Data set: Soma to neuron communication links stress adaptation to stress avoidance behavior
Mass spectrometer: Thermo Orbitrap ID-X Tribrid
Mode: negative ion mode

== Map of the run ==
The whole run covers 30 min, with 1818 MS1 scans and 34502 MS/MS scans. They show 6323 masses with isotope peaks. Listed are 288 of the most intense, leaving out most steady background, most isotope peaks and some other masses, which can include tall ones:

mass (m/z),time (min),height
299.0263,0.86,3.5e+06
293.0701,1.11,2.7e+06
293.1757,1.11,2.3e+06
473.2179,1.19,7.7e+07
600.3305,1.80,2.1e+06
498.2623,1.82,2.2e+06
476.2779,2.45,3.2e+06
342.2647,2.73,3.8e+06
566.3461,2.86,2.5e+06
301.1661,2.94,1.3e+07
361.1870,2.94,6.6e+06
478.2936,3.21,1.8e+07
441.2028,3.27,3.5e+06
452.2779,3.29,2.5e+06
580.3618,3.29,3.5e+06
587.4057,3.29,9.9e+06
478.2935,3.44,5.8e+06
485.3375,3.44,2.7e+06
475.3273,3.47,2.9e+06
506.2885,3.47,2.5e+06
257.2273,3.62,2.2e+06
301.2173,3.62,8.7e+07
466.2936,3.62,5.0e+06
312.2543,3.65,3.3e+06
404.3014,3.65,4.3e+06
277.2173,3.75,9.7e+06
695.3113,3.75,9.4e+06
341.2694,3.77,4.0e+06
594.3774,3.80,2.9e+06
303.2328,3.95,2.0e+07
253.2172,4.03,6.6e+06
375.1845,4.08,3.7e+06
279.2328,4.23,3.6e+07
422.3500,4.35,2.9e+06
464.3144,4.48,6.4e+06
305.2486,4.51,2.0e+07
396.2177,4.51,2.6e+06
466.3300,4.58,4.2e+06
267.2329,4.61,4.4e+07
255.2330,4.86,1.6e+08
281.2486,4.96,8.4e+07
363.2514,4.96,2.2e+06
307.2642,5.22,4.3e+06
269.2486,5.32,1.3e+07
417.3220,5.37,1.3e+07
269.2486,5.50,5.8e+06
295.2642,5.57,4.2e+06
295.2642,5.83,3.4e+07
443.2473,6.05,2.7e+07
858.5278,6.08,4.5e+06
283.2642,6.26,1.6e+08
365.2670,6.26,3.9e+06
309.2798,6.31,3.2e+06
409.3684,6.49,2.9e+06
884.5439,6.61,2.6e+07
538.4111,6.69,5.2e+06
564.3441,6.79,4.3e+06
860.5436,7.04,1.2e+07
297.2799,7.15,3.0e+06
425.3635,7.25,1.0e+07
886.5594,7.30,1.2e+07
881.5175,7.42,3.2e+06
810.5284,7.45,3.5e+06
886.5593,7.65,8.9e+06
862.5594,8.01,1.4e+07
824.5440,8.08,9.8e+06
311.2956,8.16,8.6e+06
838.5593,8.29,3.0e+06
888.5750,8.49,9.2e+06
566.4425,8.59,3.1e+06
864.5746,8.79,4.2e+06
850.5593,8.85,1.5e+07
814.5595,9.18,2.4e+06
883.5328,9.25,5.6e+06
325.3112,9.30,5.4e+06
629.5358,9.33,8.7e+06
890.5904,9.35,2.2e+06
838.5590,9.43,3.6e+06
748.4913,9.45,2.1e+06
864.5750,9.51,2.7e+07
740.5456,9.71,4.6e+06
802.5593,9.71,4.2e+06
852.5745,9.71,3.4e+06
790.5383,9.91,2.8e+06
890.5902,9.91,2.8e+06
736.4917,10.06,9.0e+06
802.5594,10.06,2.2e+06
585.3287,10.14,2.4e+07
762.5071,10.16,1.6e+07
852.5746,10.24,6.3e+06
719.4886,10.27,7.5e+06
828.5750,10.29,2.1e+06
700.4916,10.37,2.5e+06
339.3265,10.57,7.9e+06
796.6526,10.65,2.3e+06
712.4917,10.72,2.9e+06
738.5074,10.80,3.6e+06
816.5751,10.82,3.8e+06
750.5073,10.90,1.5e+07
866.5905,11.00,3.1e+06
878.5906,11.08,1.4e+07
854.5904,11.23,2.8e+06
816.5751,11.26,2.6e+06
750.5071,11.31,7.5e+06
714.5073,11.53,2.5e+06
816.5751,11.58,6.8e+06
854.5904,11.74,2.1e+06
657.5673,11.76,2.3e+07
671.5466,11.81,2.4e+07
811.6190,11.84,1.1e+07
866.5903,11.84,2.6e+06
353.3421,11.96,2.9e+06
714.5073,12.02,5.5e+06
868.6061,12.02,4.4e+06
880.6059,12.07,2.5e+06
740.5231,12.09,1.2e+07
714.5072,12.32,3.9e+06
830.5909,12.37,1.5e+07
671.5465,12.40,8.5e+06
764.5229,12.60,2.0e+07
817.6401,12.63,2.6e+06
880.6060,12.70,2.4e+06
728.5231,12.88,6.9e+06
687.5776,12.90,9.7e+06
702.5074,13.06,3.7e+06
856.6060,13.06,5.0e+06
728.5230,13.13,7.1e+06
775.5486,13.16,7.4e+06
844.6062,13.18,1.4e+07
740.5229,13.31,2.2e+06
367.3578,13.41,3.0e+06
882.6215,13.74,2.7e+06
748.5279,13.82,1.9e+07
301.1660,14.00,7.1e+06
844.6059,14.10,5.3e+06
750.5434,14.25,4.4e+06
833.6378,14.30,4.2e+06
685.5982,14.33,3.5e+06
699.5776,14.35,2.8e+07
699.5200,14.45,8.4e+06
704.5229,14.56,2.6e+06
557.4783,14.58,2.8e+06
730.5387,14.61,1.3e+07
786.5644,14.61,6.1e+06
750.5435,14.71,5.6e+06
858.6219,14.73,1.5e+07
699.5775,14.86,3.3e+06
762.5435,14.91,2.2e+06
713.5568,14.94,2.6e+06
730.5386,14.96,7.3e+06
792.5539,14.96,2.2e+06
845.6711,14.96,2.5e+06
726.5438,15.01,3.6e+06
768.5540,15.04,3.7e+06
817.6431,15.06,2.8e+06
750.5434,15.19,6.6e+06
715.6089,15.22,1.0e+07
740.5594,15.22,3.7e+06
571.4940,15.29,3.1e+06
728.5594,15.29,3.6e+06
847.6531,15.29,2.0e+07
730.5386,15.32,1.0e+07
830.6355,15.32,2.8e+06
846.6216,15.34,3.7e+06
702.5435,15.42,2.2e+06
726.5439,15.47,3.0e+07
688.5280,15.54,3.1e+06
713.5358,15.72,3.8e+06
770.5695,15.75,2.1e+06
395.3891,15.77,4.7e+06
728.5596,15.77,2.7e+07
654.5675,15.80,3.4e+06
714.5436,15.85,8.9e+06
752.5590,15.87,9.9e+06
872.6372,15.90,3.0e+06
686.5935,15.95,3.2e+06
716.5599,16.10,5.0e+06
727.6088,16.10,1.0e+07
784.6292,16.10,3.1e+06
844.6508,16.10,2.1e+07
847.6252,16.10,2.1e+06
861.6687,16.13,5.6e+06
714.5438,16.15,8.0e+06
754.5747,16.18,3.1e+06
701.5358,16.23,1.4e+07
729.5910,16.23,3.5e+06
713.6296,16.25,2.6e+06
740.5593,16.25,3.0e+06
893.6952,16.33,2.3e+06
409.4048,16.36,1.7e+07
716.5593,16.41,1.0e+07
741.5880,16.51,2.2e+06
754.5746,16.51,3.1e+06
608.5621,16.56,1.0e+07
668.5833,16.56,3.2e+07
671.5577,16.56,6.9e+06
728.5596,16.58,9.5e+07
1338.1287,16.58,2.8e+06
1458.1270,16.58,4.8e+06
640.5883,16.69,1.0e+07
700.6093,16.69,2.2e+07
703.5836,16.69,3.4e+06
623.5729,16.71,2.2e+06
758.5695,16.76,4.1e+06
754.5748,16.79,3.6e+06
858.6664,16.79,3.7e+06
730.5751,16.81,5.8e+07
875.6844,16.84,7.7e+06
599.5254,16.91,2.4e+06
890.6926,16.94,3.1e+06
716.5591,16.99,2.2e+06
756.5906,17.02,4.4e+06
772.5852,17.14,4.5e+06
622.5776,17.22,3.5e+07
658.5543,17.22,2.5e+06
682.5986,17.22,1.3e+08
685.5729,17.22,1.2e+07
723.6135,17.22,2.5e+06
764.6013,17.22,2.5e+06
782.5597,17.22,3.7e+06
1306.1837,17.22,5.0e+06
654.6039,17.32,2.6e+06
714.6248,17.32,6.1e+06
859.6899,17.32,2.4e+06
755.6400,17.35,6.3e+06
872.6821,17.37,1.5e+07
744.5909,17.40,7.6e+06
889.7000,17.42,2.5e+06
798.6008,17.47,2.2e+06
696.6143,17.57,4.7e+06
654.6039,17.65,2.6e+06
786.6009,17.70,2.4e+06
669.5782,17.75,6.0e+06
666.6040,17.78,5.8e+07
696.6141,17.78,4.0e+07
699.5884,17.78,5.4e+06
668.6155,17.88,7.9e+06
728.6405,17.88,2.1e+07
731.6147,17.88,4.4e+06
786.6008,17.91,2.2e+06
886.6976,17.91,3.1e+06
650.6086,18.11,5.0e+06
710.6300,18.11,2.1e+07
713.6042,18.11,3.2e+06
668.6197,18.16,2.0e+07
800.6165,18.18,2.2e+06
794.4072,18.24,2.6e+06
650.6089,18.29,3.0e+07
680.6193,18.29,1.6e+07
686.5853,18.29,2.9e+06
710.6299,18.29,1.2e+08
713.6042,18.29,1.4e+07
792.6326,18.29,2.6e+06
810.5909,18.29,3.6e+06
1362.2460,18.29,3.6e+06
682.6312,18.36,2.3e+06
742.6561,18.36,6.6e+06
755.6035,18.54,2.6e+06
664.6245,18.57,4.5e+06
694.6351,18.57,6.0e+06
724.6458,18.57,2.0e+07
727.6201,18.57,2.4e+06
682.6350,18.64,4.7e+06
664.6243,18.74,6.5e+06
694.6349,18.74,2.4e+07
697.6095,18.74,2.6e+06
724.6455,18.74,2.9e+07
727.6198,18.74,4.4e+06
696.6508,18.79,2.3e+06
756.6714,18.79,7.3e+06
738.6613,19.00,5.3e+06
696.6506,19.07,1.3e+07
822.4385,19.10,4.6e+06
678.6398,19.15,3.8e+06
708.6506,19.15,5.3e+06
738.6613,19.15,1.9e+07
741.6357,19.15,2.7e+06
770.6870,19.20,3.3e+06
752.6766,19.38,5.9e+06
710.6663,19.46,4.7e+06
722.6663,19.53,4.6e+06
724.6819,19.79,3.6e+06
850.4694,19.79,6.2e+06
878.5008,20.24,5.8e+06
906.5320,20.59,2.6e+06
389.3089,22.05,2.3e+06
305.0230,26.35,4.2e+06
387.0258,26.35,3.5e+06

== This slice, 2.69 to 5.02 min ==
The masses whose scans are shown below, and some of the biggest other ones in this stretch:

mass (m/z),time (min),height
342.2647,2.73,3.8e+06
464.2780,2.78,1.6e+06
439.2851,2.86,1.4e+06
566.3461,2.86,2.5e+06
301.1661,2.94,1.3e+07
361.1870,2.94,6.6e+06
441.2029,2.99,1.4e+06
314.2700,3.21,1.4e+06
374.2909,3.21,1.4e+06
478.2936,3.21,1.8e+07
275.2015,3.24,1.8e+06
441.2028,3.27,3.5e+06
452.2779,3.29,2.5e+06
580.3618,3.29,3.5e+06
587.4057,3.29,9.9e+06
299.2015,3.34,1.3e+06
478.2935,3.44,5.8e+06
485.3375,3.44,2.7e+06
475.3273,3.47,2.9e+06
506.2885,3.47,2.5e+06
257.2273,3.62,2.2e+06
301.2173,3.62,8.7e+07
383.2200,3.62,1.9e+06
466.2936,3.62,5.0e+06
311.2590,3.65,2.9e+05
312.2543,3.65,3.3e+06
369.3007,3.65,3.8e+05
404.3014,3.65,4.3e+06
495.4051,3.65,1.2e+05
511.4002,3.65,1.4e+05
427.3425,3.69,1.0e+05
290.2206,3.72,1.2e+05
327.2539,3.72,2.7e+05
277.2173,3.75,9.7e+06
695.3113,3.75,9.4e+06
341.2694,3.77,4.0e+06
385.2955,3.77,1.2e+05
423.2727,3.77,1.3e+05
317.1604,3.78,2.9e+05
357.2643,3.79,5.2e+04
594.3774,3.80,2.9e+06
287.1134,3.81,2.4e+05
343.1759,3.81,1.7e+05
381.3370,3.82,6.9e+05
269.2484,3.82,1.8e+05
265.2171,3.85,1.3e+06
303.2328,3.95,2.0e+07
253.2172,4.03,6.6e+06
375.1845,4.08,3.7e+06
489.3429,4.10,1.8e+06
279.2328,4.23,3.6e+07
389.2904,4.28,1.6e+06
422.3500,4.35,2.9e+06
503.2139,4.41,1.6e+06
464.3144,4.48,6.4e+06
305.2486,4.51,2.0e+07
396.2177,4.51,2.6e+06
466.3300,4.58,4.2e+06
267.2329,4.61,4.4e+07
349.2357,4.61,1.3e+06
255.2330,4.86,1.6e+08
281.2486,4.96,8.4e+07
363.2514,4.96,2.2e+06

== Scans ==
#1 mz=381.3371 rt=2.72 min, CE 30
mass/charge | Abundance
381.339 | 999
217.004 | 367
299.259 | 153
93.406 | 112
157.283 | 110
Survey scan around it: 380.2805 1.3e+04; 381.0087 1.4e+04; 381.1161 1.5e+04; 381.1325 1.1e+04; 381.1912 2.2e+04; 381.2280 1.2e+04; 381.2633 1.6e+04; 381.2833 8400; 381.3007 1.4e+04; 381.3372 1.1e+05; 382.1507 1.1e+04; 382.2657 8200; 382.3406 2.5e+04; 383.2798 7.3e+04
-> Ion formula probably C24H45O3-. The spectrum may be mixed.

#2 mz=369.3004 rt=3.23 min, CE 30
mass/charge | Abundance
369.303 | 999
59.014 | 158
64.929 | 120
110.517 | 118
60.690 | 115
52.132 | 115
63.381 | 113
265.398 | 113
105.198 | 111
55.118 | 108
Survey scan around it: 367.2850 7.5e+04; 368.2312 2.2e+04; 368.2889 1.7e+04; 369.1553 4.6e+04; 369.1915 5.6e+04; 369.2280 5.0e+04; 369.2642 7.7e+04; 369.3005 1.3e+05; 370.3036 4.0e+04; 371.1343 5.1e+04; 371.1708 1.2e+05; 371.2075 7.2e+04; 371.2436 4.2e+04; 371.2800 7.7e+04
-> Ion formula C22H41O4-; adduct and structure open. A better scan would help confirm this. The spectrum may be mixed.

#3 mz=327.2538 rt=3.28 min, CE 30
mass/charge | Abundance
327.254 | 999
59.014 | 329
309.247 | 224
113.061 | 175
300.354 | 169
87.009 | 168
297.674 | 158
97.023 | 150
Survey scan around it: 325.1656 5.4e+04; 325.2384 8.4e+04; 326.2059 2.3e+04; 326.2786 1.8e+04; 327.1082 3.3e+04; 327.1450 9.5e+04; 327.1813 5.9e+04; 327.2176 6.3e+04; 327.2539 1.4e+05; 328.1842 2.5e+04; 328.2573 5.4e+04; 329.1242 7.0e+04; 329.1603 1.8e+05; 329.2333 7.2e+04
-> Ion formula C19H35O4-; adduct and structure open. A better scan would help confirm this. The spectrum may be mixed.

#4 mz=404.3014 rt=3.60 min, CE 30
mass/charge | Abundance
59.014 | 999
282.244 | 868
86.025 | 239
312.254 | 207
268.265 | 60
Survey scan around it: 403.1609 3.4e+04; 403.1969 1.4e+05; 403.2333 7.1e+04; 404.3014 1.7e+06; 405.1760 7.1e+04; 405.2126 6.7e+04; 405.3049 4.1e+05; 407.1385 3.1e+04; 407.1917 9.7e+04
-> Ion formula C21H42NO6-; adduct and structure open. This ion alone may not settle the call.

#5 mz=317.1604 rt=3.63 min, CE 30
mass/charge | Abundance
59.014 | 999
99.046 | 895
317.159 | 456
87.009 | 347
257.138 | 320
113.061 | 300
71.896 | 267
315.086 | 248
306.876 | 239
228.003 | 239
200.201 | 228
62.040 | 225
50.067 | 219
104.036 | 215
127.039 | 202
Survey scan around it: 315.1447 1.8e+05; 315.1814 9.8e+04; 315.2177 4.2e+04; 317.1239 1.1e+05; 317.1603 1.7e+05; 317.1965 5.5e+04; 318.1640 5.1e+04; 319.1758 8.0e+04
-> Ion formula C15H25O7-; adduct and structure open.

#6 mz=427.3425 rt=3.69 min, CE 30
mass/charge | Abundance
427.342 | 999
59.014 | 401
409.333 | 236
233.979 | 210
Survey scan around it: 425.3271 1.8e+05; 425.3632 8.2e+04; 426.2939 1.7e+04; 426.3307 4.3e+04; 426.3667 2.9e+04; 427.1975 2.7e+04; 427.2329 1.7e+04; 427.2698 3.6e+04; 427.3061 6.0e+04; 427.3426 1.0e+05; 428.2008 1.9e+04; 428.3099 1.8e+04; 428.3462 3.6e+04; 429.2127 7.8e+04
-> Ion formula C25H47O5-; adduct and structure open.

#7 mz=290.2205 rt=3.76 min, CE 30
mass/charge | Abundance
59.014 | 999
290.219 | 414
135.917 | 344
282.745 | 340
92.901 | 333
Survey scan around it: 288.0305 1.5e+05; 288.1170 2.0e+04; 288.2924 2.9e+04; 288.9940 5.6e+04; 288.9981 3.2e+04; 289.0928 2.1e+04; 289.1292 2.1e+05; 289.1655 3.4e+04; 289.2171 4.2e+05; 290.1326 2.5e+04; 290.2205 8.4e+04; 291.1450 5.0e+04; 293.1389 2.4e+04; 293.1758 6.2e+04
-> Ion formula C19H29O2-; adduct and structure open. What was isolated is the M+1 isotope of that ion.

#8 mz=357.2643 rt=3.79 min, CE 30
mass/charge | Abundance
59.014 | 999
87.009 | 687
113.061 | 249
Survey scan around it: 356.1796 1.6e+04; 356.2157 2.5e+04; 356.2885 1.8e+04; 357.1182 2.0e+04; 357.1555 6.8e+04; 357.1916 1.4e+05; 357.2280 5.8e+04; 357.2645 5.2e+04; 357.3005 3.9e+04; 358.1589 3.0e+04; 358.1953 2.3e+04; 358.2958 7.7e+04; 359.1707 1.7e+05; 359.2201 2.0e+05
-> Fragment formulas: 113.061 C6H9O2-, 87.009 C3H3O3-, 59.014 C2H3O2-. Ion formula C20H37O5-; adduct and structure open.

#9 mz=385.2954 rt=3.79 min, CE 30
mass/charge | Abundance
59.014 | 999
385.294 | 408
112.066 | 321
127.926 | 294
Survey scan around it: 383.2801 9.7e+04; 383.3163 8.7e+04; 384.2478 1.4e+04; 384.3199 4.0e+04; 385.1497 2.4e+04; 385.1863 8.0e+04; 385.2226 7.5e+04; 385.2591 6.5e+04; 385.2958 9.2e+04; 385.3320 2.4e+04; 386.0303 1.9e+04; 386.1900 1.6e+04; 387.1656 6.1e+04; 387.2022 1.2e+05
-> Ion formula probably C22H41O5-. The spectrum may be mixed.

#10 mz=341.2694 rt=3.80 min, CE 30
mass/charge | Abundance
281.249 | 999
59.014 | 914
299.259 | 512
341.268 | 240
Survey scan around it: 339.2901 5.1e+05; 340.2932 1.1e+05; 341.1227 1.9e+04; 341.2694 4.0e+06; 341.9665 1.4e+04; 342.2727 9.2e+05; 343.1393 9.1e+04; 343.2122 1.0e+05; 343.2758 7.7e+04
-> Ion formula C20H37O4-; adduct and structure open.

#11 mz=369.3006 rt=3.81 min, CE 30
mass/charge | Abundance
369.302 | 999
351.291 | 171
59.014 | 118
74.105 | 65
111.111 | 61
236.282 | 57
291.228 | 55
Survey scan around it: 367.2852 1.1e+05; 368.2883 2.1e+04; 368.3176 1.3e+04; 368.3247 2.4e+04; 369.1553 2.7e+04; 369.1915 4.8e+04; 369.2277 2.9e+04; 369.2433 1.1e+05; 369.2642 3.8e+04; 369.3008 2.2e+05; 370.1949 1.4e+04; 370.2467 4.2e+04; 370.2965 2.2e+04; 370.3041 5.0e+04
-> Ion formula C22H41O4-; adduct and structure open.

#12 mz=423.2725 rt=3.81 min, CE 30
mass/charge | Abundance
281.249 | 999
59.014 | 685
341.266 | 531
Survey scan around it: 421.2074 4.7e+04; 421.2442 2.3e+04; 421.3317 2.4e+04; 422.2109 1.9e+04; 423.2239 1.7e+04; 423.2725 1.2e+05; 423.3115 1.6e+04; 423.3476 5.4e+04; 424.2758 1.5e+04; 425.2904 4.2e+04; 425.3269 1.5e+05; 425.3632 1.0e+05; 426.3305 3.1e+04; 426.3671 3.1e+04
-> Ion formula C22H40NaO6-; adduct and structure open. This ion alone may not settle the call.

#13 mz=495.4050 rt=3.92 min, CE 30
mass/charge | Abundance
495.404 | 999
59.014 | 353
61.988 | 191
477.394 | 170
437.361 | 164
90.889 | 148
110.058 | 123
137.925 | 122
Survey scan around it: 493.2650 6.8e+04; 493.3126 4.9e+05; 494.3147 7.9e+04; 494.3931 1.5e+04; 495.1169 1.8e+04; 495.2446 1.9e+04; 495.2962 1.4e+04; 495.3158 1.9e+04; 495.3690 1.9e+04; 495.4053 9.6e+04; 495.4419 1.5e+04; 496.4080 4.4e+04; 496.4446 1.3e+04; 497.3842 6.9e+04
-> Neutral losses: H2O to 477.394. Ion formula probably C30H55O5-. The call may need more than this one scan. The spectrum may be mixed.

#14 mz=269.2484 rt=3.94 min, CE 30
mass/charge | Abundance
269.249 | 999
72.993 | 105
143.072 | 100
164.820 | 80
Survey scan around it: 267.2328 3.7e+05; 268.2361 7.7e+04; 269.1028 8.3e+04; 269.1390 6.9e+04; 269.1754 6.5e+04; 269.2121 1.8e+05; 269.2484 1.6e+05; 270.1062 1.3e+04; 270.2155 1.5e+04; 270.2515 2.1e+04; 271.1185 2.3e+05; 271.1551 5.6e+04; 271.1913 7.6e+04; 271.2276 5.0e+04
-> Ion formula probably C17H33O2-. The spectrum may be mixed.

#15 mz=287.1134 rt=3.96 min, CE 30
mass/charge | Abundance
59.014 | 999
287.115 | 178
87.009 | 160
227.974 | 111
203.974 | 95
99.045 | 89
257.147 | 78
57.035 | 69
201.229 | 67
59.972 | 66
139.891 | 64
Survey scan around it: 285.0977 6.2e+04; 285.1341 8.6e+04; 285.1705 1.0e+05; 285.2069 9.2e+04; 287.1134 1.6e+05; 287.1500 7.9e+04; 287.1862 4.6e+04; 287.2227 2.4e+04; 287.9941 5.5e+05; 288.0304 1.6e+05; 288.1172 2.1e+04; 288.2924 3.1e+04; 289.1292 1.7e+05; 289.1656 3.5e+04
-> Ion formula probably C13H19O7-.

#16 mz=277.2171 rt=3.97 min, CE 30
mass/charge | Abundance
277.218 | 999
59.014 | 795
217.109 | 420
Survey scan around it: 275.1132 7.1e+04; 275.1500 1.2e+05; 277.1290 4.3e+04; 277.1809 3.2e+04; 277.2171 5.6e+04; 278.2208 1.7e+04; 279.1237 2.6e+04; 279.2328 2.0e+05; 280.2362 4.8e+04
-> C18H29O2-; most likely C18H30O2 as [M-H]-. No structure assigned. A better scan would help confirm this. The spectrum may be mixed.

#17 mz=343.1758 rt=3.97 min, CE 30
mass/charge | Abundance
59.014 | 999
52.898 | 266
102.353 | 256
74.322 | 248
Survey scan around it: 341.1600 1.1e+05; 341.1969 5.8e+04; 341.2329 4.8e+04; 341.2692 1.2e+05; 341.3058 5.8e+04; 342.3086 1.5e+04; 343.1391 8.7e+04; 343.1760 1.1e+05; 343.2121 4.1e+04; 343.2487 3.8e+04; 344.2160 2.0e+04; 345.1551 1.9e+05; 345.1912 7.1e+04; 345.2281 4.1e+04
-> Ion formula C17H27O7-; adduct and structure open. A better scan would help confirm this. The spectrum may be mixed.

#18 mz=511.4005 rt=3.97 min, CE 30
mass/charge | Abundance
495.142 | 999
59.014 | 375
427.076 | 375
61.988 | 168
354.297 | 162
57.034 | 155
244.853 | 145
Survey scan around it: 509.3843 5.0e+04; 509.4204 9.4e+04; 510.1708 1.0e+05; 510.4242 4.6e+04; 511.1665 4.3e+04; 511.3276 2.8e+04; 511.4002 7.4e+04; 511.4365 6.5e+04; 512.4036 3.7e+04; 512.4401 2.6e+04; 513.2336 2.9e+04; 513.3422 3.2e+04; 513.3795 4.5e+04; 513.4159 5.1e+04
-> Unassigned. The spectrum may be mixed.

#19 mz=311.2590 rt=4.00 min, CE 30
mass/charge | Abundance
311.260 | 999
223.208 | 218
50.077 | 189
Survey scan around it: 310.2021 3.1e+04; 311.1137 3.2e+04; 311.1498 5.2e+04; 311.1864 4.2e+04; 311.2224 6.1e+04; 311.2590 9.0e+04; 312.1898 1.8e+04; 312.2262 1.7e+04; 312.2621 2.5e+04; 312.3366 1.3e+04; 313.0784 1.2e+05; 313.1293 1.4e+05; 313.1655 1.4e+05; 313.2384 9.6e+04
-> Ion formula C19H35O3-; adduct and structure open. A better scan would help confirm this. The spectrum may be mixed.

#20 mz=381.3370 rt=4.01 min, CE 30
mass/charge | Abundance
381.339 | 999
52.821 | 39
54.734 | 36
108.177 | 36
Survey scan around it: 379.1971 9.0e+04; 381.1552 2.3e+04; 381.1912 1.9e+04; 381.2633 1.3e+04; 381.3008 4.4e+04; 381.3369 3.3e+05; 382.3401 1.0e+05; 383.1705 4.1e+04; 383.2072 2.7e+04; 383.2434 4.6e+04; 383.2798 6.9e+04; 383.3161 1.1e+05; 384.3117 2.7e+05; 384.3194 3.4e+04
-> Ion formula probably C24H45O3-. A better scan would help confirm this.

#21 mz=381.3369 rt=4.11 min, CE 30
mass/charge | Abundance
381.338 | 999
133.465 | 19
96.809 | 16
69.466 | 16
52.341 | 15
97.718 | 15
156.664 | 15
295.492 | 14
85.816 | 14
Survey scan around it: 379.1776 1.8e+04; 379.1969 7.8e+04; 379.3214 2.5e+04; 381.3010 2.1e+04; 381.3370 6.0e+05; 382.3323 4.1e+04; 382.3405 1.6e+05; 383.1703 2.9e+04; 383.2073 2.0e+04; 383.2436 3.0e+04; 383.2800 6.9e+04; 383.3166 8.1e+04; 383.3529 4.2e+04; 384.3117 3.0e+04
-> Ion formula C24H45O3-; adduct and structure open. A better scan would help confirm this.

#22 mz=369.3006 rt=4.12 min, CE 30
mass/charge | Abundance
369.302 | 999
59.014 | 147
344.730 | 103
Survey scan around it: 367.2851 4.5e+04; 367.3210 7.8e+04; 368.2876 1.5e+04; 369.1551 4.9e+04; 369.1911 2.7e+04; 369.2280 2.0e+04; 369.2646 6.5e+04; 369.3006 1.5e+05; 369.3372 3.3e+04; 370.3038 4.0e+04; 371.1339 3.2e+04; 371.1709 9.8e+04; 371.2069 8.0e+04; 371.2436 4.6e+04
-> C22H41O4-; most likely C22H42O4 as [M-H]-. No structure assigned. A better scan would help confirm this. The spectrum may be mixed.

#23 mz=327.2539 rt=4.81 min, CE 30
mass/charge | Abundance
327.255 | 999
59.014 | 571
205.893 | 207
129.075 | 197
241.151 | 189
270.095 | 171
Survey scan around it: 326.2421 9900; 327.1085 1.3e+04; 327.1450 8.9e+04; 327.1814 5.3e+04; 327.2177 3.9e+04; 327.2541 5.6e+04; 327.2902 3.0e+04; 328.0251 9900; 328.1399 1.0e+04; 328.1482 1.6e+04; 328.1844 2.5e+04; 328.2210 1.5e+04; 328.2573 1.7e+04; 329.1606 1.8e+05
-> Ion formula probably C19H35O4-. The spectrum may be mixed.

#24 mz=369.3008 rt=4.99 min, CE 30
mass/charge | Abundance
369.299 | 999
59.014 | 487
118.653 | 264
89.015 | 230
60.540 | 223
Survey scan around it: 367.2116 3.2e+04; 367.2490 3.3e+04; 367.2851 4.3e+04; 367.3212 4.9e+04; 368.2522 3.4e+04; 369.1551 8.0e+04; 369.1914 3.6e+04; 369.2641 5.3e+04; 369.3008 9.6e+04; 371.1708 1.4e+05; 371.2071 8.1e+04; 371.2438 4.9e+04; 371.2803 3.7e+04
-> Ion formula C22H41O4-; adduct and structure open. A better scan would help confirm this. The spectrum may be mixed.

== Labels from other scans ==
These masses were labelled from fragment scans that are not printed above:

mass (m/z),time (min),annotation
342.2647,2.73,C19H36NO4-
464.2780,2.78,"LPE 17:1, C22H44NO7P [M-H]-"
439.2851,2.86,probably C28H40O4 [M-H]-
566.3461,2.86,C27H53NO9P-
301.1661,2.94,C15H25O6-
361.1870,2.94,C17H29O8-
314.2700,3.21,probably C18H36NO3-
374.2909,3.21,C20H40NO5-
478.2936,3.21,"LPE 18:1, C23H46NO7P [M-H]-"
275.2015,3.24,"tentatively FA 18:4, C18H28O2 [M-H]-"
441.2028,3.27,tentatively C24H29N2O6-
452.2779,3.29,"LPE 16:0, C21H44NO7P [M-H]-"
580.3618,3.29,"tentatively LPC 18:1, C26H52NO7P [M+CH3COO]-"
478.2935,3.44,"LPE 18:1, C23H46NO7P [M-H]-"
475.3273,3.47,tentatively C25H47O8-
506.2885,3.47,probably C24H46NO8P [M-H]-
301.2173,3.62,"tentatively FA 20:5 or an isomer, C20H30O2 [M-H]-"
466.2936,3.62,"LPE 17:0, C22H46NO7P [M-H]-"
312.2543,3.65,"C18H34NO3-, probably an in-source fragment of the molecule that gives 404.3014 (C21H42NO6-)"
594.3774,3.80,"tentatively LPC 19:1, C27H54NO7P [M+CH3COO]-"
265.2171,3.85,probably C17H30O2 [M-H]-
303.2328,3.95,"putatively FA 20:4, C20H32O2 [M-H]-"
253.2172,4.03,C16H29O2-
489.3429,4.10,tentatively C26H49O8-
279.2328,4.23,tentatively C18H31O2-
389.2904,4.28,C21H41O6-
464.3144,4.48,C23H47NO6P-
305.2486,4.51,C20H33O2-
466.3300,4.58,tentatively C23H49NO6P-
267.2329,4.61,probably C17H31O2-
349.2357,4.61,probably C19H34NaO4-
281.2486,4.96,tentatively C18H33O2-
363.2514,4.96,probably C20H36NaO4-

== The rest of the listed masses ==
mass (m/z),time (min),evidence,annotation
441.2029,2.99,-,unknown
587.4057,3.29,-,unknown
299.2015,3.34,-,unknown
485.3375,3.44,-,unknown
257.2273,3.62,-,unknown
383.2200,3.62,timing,probably [M-H+CH3COONa]- of the molecule that gives 301.2173 (tentatively FA 20:5 or an isomer)
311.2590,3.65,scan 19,probably C19H35O3- (the spectrum may be mixed)
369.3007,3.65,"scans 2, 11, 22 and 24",probably C22H42O4 [M-H]- (the spectrum may be mixed)
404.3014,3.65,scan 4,probably C21H42NO6-
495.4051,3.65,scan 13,tentatively C30H55O5- (the spectrum may be mixed)
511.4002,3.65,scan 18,unknown
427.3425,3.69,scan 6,C25H47O5-
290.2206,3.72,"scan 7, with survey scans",probably an isotope peak of 289.2172
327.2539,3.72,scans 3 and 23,probably C19H35O4- (the spectrum may be mixed)
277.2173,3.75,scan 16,probably C18H30O2 [M-H]- (the spectrum may be mixed)
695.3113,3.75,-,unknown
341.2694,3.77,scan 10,C20H37O4-
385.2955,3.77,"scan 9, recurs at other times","tentatively C22H41O5- (the spectrum may be mixed) (perhaps background, or a peak's tail)"
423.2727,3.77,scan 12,probably C22H40NaO6-
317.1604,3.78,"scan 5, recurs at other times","C15H25O7- (perhaps background, or a peak's tail)"
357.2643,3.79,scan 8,C20H37O5-
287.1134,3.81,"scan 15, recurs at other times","tentatively C13H19O7- (perhaps background, or a peak's tail)"
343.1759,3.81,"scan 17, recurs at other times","probably C17H27O7- (the spectrum may be mixed) (perhaps background, or a peak's tail)"
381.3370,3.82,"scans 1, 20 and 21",tentatively C24H45O3- (the spectrum may be mixed)
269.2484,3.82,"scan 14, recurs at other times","tentatively C17H33O2- (the spectrum may be mixed) (perhaps background, or a peak's tail)"
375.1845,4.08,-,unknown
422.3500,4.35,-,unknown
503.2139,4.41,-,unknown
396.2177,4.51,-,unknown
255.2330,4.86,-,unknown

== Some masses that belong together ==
- At 3.62 min, 2 masses probably come from one molecule, tentatively FA 20:5 or an isomer (C20H30O2): 301.2173 [M-H]- and 383.2200 [M-H+CH3COONa]-.